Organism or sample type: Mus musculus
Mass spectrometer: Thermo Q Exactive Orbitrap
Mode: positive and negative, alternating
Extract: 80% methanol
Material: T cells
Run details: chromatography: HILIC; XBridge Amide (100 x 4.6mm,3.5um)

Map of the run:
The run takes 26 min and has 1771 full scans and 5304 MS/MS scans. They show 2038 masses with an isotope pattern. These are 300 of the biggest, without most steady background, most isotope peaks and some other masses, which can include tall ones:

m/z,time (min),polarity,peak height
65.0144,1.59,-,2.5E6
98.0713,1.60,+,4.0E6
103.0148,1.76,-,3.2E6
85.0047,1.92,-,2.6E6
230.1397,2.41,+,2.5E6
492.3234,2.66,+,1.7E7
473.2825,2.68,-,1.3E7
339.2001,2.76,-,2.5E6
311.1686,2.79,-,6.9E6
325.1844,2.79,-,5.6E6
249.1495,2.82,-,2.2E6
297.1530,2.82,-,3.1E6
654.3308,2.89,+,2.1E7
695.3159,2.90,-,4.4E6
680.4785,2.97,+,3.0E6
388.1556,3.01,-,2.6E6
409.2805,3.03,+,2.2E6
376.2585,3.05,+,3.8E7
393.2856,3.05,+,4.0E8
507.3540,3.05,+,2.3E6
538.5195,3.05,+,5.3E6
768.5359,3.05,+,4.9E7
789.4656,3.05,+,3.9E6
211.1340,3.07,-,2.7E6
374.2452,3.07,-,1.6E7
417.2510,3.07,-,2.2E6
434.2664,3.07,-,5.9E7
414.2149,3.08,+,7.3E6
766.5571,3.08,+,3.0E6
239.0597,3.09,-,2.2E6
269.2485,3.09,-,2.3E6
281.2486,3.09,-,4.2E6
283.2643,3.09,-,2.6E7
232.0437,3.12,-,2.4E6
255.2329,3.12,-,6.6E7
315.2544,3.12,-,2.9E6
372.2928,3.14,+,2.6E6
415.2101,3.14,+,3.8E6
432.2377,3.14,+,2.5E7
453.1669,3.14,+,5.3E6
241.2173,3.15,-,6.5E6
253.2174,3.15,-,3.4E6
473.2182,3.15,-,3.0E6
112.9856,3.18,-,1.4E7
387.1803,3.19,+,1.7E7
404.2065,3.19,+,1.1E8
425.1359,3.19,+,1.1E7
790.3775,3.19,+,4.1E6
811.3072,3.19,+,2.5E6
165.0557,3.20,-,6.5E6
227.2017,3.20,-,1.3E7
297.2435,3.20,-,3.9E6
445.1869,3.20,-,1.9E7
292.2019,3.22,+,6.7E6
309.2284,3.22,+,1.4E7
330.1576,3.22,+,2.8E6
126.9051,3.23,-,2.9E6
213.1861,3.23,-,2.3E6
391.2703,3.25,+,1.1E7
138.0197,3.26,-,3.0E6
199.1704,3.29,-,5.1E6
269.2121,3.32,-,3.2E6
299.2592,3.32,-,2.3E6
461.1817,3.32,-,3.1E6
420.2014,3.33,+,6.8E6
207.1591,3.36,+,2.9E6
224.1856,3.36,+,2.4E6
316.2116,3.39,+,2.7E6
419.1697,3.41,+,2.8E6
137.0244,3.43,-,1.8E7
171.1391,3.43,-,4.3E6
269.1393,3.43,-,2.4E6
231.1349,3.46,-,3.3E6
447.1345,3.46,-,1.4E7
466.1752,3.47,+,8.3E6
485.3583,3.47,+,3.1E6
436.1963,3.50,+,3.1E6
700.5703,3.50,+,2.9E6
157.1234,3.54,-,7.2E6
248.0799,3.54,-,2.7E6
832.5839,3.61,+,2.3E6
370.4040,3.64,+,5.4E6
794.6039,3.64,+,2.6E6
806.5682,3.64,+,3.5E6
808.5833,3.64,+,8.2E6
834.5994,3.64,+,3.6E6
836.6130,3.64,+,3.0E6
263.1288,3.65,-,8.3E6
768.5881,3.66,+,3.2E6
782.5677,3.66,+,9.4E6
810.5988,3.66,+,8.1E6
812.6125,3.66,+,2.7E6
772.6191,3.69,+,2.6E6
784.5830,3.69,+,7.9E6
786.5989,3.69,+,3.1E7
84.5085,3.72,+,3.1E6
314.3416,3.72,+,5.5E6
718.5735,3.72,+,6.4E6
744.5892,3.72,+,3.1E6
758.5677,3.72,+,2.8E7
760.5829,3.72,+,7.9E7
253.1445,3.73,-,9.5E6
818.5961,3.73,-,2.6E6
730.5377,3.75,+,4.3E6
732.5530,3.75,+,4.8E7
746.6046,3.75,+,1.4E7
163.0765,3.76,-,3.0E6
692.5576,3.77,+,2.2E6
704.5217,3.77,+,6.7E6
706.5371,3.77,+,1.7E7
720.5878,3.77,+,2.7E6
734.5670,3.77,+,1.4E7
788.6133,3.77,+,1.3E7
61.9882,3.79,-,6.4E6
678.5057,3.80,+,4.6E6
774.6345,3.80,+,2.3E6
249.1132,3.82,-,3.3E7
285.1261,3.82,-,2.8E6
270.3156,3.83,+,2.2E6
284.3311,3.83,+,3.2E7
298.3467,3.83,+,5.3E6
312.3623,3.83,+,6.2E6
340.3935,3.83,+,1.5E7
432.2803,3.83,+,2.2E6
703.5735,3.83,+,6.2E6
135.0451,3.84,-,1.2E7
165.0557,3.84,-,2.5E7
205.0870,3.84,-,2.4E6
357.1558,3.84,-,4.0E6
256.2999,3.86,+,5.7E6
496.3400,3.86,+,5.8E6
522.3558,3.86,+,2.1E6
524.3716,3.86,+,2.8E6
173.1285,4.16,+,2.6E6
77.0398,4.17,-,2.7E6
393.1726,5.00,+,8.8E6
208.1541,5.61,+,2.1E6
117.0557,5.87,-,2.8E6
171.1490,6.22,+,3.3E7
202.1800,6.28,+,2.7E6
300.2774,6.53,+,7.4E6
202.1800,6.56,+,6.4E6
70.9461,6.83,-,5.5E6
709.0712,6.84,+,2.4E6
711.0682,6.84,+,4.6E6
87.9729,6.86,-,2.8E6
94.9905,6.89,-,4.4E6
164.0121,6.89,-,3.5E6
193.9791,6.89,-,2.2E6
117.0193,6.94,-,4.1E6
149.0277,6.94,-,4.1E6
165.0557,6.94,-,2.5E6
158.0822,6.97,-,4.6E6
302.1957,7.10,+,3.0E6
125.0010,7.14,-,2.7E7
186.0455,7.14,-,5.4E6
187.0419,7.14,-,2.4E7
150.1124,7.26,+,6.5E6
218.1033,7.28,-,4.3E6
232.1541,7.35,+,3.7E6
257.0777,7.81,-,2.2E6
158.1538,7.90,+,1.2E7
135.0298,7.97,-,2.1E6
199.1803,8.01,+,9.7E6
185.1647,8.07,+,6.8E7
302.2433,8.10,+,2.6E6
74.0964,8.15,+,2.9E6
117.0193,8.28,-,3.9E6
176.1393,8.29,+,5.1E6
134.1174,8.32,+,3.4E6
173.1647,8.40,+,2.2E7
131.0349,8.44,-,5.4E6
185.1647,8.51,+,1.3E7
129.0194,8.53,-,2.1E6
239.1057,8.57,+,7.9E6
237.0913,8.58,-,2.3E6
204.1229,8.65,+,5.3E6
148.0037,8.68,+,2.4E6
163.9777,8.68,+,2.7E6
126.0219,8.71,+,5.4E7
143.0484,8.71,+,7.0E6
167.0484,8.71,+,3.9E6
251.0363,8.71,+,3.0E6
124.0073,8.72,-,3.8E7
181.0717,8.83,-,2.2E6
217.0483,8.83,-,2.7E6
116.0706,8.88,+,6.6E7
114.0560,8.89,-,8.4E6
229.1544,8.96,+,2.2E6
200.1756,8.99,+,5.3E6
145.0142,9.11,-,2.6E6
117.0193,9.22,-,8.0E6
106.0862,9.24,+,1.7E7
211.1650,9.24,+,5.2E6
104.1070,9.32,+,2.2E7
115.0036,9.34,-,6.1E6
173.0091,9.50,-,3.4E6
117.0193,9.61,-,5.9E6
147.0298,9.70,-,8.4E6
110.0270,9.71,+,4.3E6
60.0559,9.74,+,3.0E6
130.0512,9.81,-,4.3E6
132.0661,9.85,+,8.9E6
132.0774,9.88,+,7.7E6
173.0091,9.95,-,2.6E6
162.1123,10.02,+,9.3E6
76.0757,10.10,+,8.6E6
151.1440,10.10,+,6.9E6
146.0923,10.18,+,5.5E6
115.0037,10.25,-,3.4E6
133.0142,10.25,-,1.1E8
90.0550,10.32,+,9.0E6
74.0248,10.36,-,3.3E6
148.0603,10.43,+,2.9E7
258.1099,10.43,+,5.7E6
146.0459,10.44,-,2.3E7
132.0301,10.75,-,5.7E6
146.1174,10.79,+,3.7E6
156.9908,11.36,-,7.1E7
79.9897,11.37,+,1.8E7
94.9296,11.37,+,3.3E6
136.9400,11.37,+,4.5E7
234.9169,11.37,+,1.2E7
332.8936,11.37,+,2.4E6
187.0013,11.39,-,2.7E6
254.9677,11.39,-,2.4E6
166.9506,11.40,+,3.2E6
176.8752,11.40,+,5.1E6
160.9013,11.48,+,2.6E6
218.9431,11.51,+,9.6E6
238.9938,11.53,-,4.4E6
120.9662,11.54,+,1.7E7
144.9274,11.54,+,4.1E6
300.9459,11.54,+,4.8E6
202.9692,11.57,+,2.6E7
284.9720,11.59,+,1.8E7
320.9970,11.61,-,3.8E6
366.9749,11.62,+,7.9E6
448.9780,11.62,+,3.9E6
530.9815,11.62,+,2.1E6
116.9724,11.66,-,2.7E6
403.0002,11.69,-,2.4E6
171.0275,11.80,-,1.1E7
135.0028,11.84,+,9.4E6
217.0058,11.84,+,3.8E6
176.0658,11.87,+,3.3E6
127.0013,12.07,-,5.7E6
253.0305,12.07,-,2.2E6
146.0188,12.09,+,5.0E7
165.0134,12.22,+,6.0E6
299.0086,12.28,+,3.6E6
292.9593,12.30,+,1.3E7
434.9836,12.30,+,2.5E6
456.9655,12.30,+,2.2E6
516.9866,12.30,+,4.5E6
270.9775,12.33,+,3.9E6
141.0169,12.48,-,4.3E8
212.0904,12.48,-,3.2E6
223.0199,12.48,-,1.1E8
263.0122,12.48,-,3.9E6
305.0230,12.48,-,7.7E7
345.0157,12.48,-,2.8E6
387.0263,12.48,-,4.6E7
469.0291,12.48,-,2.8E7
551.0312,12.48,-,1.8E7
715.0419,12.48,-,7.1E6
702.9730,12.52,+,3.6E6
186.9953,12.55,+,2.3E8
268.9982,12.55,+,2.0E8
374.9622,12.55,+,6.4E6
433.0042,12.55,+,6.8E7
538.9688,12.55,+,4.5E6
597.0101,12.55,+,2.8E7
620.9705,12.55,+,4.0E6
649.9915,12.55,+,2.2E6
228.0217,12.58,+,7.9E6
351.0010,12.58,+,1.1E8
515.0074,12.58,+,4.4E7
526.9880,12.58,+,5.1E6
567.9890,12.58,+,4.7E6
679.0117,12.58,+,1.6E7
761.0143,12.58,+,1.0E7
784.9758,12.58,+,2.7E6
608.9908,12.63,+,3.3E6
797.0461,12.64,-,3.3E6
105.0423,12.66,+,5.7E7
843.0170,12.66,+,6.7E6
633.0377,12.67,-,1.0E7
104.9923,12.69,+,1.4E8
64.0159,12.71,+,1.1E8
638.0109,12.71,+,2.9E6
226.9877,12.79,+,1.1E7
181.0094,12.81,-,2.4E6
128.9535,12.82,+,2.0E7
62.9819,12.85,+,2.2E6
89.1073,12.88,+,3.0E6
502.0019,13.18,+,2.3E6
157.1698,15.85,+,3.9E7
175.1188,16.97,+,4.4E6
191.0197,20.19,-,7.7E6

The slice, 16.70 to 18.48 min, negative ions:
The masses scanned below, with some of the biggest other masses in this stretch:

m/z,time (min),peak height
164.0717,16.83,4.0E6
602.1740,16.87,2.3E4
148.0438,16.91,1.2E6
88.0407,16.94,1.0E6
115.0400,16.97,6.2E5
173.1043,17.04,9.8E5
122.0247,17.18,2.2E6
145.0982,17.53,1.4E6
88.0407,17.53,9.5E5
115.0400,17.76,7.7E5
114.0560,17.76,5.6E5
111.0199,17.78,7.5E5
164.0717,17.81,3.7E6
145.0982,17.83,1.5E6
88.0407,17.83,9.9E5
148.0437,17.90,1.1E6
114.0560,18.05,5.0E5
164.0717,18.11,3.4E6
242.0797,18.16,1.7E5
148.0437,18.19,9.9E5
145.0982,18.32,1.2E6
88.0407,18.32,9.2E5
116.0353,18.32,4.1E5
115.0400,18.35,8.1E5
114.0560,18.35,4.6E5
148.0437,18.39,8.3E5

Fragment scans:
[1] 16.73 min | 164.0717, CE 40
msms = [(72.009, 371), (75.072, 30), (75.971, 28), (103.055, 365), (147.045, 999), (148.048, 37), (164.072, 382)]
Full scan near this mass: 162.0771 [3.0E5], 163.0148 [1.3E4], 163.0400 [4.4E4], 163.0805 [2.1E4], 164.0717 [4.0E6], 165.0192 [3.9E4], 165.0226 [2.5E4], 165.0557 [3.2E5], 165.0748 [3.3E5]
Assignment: [M-H]- of C9H11NO2, probably Phenylalanine, NC(Cc1ccccc1)C(=O)O.
Chance of each structure for C9H11NO2 [M-H]-:
  0.73 Phenylalanine, NC(Cc1ccccc1)C(=O)O
  0.27 other
Peak assignments:
  72.009 C2H2NO2- (loss of C7H8)
  103.055 C8H7- (loss of CH3NO2)
  147.045 C9H7O2- (loss of NH3)
  164.072 C9H10NO2- (precursor)

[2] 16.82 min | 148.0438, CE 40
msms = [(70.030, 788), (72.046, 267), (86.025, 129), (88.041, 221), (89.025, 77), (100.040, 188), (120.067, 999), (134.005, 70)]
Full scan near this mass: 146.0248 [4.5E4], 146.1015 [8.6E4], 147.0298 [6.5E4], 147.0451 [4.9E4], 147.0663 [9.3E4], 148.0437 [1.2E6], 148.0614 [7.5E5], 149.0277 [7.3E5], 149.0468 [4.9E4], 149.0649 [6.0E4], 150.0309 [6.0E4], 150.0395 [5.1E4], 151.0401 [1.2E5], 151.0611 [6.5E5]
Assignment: Ion formula C5H10NO2S-; adduct and structure open.
Peak assignments:
  70.030 C3H4NO- (loss of C2H6OS)
  72.046 C3H6NO- (loss of C2H4OS)
  86.025 C3H4NO2- (loss of C2H6S)
  88.041 C3H6NO2- (loss of C2H4S)
  100.040 C4H6NO2- (loss of CH4S)

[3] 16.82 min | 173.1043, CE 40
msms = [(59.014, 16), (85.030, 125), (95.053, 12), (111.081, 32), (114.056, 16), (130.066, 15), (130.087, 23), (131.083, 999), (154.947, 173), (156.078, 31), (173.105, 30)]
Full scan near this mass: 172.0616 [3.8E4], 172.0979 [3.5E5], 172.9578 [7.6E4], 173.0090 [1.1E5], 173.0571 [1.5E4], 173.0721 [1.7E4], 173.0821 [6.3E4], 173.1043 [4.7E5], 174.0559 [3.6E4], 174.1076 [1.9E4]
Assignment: [M-H]- of C6H14N4O2, probably Arginine, NC(N)=NCCCC(N)C(=O)O.
Chance of each structure for C6H14N4O2 [M-H]-:
  0.90 Arginine, NC(N)=NCCCC(N)C(=O)O
  0.10 other
Peak assignments:
  85.030 C4H5O2- (loss of C2H8N4)
  131.083 C5H11N2O2- (loss of CH2N2)
  173.105 C6H13N4O2- (precursor)

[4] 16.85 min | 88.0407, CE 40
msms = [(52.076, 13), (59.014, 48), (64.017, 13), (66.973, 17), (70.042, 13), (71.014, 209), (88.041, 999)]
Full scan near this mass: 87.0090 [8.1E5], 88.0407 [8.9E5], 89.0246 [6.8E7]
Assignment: Losses from the precursor: NH3 to 71.014. Fragments with one fitting formula: 71.014 C3H3O2-, 59.014 C2H3O2-. Formula: undetermined. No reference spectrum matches.

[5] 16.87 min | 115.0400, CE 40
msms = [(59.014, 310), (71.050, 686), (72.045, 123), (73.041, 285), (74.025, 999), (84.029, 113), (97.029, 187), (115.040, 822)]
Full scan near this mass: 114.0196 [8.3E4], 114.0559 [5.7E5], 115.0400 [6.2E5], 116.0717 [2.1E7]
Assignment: Ion C5H7O3-, likely [M-H]- of C5H8O3; structure open.

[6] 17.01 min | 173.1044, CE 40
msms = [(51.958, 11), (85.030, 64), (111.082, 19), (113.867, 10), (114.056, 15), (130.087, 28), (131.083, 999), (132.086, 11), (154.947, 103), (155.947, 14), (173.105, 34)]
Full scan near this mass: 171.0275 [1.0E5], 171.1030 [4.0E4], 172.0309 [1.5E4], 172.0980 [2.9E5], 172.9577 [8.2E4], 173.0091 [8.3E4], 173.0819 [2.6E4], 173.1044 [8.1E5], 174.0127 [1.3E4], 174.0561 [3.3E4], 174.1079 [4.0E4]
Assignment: Arginine, NC(N)=NCCCC(N)C(=O)O; C6H14N4O2, [M-H]-. No standard was run.
Chance of each structure for C6H14N4O2 [M-H]-:
  0.90 Arginine, NC(N)=NCCCC(N)C(=O)O
  0.10 other
Peak assignments:
  85.030 C4H5O2- (loss of C2H8N4)
  131.083 C5H11N2O2- (loss of CH2N2)
  173.105 C6H13N4O2- (precursor)

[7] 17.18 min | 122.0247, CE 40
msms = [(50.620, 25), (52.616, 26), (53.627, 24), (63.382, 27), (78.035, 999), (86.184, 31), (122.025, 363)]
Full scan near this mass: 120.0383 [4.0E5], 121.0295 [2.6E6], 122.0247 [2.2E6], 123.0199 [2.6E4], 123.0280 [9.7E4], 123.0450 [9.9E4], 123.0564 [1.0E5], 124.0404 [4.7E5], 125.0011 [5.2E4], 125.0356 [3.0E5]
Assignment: Ion C6H4NO2-, likely [M-H]- of C6H5NO2; structure open. This scan alone may not settle the call.
Chance of each structure for C6H5NO2 [M-H]-:
  0.32 nicotinic acid, O=C(O)c1cccnc1
  0.05 Isonicotinic acid, O=C(O)c1ccncc1
  0.04 3,4-didehydro-1,2-dihydropyridine-6-carboxylic acid, O=C(O)C1=CC#CCN1
  0.59 other
Peak assignments:
  78.035 C5H4N- (loss of CO2)
  122.025 C6H4NO2- (precursor)

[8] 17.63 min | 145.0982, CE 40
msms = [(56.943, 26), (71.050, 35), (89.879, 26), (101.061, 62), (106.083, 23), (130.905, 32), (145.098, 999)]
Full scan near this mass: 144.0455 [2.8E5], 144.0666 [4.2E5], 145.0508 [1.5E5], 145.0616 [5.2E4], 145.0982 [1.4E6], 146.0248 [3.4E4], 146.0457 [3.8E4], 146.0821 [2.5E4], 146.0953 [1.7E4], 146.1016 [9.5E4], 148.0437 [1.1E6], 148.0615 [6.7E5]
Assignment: Ion C6H13N2O2-, likely [M-H]- of C6H14N2O2; structure open.

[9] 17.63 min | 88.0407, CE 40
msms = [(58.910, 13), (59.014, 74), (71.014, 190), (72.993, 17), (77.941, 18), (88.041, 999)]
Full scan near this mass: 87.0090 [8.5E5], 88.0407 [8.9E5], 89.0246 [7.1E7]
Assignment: Ion C3H6NO2-, likely [M-H]- of C3H7NO2; structure open.
Chance of each structure for C3H7NO2 [M-H]-:
  0.27 Alanine, CC(N)C(=O)O
  0.07 beta-Alanine, NCCC(=O)O
  0.66 other
Peak assignments:
  59.014 C2H3O2- (loss of CH3N)
  71.014 C3H3O2- (loss of NH3)
  88.041 C3H6NO2- (precursor)

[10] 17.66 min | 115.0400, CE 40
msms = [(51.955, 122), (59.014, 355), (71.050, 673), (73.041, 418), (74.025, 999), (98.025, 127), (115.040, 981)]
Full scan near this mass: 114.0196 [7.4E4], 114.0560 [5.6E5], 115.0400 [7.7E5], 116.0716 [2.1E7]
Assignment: Ion C5H7O3-, likely [M-H]- of C5H8O3; structure open.

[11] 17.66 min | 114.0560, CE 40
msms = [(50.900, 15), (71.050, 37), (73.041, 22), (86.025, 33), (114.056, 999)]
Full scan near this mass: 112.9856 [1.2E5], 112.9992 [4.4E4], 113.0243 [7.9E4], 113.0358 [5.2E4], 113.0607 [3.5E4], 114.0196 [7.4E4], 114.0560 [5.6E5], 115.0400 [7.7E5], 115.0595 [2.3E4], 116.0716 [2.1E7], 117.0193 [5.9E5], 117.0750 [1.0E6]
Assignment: Ion C5H8NO2-, likely [M-H]- of C5H9NO2; structure open.
Peak assignments:
  71.050 C4H7O- (loss of HNCO)
  86.025 C3H4NO2- (loss of C2H4)
  114.056 C5H8NO2- (precursor)

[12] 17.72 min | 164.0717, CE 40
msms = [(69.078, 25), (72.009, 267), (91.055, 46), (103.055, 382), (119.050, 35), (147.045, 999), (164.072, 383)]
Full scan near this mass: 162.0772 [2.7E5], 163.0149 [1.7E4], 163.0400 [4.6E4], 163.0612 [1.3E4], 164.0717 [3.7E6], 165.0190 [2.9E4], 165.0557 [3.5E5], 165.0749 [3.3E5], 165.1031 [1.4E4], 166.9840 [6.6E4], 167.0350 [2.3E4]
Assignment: [M-H]- of C9H11NO2, probably Phenylalanine, NC(Cc1ccccc1)C(=O)O. Likely class: Carboxylic acids and derivatives.
Chance of each structure for C9H11NO2 [M-H]-:
  0.74 Phenylalanine, NC(Cc1ccccc1)C(=O)O
  0.26 other
Peak assignments:
  72.009 C2H2NO2- (loss of C7H8)
  91.055 C7H7- from *Cc1ccccc1
  103.055 C8H7- (loss of CH3NO2)
  147.045 C9H7O2- (loss of NH3)
  164.072 C9H10NO2- (precursor)

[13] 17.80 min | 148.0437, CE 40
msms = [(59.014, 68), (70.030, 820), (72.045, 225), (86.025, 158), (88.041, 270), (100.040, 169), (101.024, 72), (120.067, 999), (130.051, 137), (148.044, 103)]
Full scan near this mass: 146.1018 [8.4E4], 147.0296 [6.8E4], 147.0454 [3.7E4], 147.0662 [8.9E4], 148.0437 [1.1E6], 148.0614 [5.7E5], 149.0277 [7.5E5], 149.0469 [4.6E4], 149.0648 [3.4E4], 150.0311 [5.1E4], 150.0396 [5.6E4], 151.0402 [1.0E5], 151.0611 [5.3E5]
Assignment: Ion formula C5H10NO2S-; adduct and structure open.
Peak assignments:
  59.014 C2H3O2- (loss of C3H7NS)
  70.030 C3H4NO- (loss of C2H6OS)
  72.045 C3H6NO- (loss of C2H4OS)
  86.025 C3H4NO2- (loss of C2H6S)
  88.041 C3H6NO2- (loss of C2H4S)
  100.040 C4H6NO2- (loss of CH4S)
  148.044 C5H10NO2S- (precursor)

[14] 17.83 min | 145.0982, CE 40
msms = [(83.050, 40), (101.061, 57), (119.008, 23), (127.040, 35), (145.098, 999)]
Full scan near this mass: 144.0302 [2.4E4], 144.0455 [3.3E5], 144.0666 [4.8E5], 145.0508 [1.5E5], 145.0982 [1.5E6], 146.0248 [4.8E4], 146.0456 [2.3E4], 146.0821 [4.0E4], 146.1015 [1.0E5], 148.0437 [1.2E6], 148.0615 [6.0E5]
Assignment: Ion C6H13N2O2-, likely [M-H]- of C6H14N2O2; structure open.
Peak assignments:
  83.050 C5H7O- (loss of CH6N2O)
  101.061 C5H9O2- (loss of CH4N2)
  145.098 C6H13N2O2- (precursor)

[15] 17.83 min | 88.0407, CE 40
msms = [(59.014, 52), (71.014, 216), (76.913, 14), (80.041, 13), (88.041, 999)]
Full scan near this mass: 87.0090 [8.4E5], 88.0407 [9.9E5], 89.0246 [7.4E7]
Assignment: Tentatively Alanine, CC(N)C(=O)O or a related isomer (C3H7NO2, [M-H]-).
Chance of each structure for C3H7NO2 [M-H]-:
  0.41 Alanine, CC(N)C(=O)O
  0.06 beta-Alanine, NCCC(=O)O
  0.53 other
Peak assignments:
  59.014 C2H3O2- (loss of CH3N)
  71.014 C3H3O2- (loss of NH3)
  88.041 C3H6NO2- (precursor)

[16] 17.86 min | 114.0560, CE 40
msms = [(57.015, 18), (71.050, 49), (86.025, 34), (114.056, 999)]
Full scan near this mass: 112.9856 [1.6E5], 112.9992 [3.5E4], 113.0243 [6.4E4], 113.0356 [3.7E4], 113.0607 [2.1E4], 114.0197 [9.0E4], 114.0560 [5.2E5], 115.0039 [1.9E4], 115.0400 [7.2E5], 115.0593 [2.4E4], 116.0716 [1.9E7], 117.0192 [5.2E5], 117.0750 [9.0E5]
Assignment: Ion C5H8NO2-, likely [M-H]- of C5H9NO2; structure open.
Peak assignments:
  71.050 C4H7O- (loss of HNCO)
  86.025 C3H4NO2- (loss of C2H4)
  114.056 C5H8NO2- (precursor)

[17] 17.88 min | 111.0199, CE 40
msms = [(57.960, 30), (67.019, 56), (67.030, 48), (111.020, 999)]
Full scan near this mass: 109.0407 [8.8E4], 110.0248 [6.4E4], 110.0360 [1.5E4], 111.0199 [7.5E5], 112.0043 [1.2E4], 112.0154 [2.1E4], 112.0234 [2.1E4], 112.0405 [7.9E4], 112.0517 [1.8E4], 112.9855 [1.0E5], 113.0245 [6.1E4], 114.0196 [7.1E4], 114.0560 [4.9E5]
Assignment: Ion formula C4H3N2O2-; adduct and structure open.

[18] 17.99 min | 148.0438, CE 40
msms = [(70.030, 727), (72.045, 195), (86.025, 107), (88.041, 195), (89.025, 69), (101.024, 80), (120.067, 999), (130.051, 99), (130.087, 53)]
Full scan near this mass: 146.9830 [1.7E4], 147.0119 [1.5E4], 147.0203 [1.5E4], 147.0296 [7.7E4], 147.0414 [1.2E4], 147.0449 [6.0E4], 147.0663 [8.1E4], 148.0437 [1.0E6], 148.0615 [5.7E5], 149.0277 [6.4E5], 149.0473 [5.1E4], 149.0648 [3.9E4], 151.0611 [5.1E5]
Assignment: Ion formula C5H10NO2S-; adduct and structure open.
Peak assignments:
  70.030 C3H4NO- (loss of C2H6OS)
  72.045 C3H6NO- (loss of C2H4OS)
  86.025 C3H4NO2- (loss of C2H6S)
  88.041 C3H6NO2- (loss of C2H4S)

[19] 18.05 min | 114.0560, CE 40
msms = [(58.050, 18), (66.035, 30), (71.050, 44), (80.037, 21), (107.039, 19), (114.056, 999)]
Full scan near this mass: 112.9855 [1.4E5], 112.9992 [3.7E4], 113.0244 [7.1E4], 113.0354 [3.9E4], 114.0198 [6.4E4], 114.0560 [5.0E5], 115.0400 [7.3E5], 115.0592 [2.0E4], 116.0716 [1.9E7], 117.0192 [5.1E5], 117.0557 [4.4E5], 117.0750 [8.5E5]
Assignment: Ion C5H8NO2-, likely [M-H]- of C5H9NO2; structure open.
Chance of each structure for C5H9NO2 [M-H]-:
  0.11 2-methylprop-2-enylcarbamic acid, C=C(C)CNC(=O)O
  0.89 other
Peak assignments:
  66.035 C4H4N- (loss of CH4O2)
  71.050 C4H7O- (loss of HNCO)
  114.056 C5H8NO2- (precursor)

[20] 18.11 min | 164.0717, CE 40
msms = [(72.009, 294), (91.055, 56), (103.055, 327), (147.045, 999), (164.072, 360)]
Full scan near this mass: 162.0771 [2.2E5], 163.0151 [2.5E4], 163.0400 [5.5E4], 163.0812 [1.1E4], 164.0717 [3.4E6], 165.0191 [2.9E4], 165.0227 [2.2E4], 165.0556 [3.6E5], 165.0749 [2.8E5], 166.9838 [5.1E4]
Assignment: [M-H]- of C9H11NO2, probably Phenylalanine, NC(Cc1ccccc1)C(=O)O.
Chance of each structure for C9H11NO2 [M-H]-:
  0.74 Phenylalanine, NC(Cc1ccccc1)C(=O)O
  0.26 other
Peak assignments:
  72.009 C2H2NO2- (loss of C7H8)
  91.055 C7H7- from *Cc1ccccc1
  103.055 C8H7- (loss of CH3NO2)
  147.045 C9H7O2- (loss of NH3)
  164.072 C9H10NO2- (precursor)

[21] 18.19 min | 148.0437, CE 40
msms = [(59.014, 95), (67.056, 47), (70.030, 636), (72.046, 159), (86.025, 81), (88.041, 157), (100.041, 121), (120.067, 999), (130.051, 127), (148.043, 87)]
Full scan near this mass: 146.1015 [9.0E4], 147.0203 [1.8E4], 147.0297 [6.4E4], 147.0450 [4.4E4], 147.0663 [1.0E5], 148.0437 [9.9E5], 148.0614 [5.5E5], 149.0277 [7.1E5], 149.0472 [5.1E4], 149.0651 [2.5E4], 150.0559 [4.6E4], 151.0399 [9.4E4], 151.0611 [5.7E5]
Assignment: Ion formula C5H10NO2S-; adduct and structure open.

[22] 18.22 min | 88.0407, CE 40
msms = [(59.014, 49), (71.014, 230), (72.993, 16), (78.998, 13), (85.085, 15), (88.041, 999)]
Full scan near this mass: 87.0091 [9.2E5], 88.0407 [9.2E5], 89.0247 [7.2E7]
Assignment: Losses from the precursor: NH3 to 71.014. Fragments with one fitting formula: 71.014 C3H3O2-, 59.014 C2H3O2-. Formula: undetermined. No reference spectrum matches.

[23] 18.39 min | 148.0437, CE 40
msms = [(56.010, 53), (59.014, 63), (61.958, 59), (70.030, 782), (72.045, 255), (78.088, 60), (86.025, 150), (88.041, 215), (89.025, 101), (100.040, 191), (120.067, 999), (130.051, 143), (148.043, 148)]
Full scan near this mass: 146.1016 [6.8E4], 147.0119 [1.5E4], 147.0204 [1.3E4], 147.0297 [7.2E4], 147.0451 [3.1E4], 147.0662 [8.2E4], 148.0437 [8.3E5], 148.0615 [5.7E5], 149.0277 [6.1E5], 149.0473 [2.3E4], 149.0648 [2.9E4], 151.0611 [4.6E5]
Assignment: Ion formula C5H10NO2S-; adduct and structure open.
Peak assignments:
  59.014 C2H3O2- (loss of C3H7NS)
  70.030 C3H4NO- (loss of C2H6OS)
  72.045 C3H6NO- (loss of C2H4OS)
  86.025 C3H4NO2- (loss of C2H6S)
  88.041 C3H6NO2- (loss of C2H4S)
  100.040 C4H6NO2- (loss of CH4S)
  148.043 C5H10NO2S- (precursor)

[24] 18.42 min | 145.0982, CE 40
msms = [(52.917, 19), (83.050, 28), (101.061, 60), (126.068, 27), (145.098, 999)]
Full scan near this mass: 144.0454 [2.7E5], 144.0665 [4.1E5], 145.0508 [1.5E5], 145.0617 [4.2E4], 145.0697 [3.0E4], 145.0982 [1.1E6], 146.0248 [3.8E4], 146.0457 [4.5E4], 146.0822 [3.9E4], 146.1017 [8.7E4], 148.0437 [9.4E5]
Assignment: Ion C6H13N2O2-, likely [M-H]- of C6H14N2O2; structure open.
Chance of each structure for C6H14N2O2 [M-H]-:
  0.14 2-(hydrazinylmethyl)pentanoic acid, CCCC(CNN)C(=O)O
  0.86 other
Peak assignments:
  83.050 C5H7O- (loss of CH6N2O)
  101.061 C5H9O2- (loss of CH4N2)
  145.098 C6H13N2O2- (precursor)

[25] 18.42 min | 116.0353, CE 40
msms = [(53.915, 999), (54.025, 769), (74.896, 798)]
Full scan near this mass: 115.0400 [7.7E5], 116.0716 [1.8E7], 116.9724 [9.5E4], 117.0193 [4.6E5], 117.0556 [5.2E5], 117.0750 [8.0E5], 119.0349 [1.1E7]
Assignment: Best ion formula, uncertain: C4H6NO3-. The spectrum may be mixed.

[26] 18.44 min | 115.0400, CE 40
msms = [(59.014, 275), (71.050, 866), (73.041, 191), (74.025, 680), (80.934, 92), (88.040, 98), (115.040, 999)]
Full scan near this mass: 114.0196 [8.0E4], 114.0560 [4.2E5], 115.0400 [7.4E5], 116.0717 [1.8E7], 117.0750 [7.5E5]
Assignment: Ion C5H7O3-, likely [M-H]- of C5H8O3; structure open. This scan alone may not settle the call.
Chance of each structure for C5H8O3 [M-H]-:
  0.24 Levulinic acid, CC(=O)CCC(=O)O
  0.10 5-oxopentanoate, O=CCCCC(=O)O
  0.04 3-hydroxypent-3-enoic acid, CC=C(O)CC(=O)O
  0.62 other
Peak assignments:
  59.014 C2H3O2- (loss of C3H4O)
  71.050 C4H7O- (loss of CO2)
  115.040 C5H7O3- (precursor)

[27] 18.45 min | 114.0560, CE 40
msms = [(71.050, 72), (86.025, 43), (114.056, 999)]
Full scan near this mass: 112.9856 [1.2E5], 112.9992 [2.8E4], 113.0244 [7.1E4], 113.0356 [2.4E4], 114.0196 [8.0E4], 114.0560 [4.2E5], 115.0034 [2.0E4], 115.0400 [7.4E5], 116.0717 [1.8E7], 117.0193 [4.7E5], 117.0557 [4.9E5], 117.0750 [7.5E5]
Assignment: Ion C5H8NO2-, likely [M-H]- of C5H9NO2; structure open. This scan alone may not settle the call.
Peak assignments:
  71.050 C4H7O- (loss of HNCO)
  86.025 C3H4NO2- (loss of C2H4)
  114.056 C5H8NO2- (precursor)

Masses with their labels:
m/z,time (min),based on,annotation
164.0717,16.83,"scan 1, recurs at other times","likely Phenylalanine, C9H11NO2 [M-H]- (perhaps background, or a peak's tail)"
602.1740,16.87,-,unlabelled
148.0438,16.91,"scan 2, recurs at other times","C5H10NO2S- (perhaps background, or a peak's tail)"
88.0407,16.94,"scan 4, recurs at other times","unlabelled (perhaps background, or a peak's tail)"
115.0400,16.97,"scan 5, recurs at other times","probably C5H8O3 [M-H]- (perhaps background, or a peak's tail)"
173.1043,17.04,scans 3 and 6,"likely Arginine, C6H14N4O2 [M-H]-"
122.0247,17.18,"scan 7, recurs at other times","probably C6H5NO2 [M-H]- (perhaps background, or a peak's tail)"
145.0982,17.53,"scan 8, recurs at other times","probably C6H14N2O2 [M-H]- (perhaps background, or a peak's tail)"
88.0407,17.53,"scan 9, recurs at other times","probably C3H7NO2 [M-H]- (perhaps background, or a peak's tail)"
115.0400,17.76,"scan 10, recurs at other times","probably C5H8O3 [M-H]- (perhaps background, or a peak's tail)"
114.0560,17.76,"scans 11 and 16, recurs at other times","probably C5H9NO2 [M-H]- (perhaps background, or a peak's tail)"
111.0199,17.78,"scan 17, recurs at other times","probably C4H3N2O2- (perhaps background, or a peak's tail)"
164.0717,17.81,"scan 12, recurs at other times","likely Phenylalanine, C9H11NO2 [M-H]- (perhaps background, or a peak's tail)"
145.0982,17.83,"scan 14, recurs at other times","probably C6H14N2O2 [M-H]- (perhaps background, or a peak's tail)"
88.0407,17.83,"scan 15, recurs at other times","tentatively Alanine or an isomer, C3H7NO2 [M-H]- (perhaps background, or a peak's tail)"
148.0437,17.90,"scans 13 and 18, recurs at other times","C5H10NO2S- (perhaps background, or a peak's tail)"
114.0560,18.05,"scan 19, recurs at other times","probably C5H9NO2 [M-H]- (perhaps background, or a peak's tail)"
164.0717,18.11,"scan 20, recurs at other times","likely Phenylalanine, C9H11NO2 [M-H]- (perhaps background, or a peak's tail)"
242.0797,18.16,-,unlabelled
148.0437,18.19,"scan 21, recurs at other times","probably C5H10NO2S- (perhaps background, or a peak's tail)"
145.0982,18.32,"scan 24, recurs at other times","probably C6H14N2O2 [M-H]- (perhaps background, or a peak's tail)"
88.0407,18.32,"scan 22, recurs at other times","unlabelled (perhaps background, or a peak's tail)"
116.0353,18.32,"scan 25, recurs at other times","tentatively C4H6NO3- (the spectrum may be mixed) (perhaps background, or a peak's tail)"
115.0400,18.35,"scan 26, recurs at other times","probably C5H8O3 [M-H]- (perhaps background, or a peak's tail)"
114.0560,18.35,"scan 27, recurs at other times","probably C5H9NO2 [M-H]- (perhaps background, or a peak's tail)"
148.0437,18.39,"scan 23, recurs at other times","C5H10NO2S- (perhaps background, or a peak's tail)"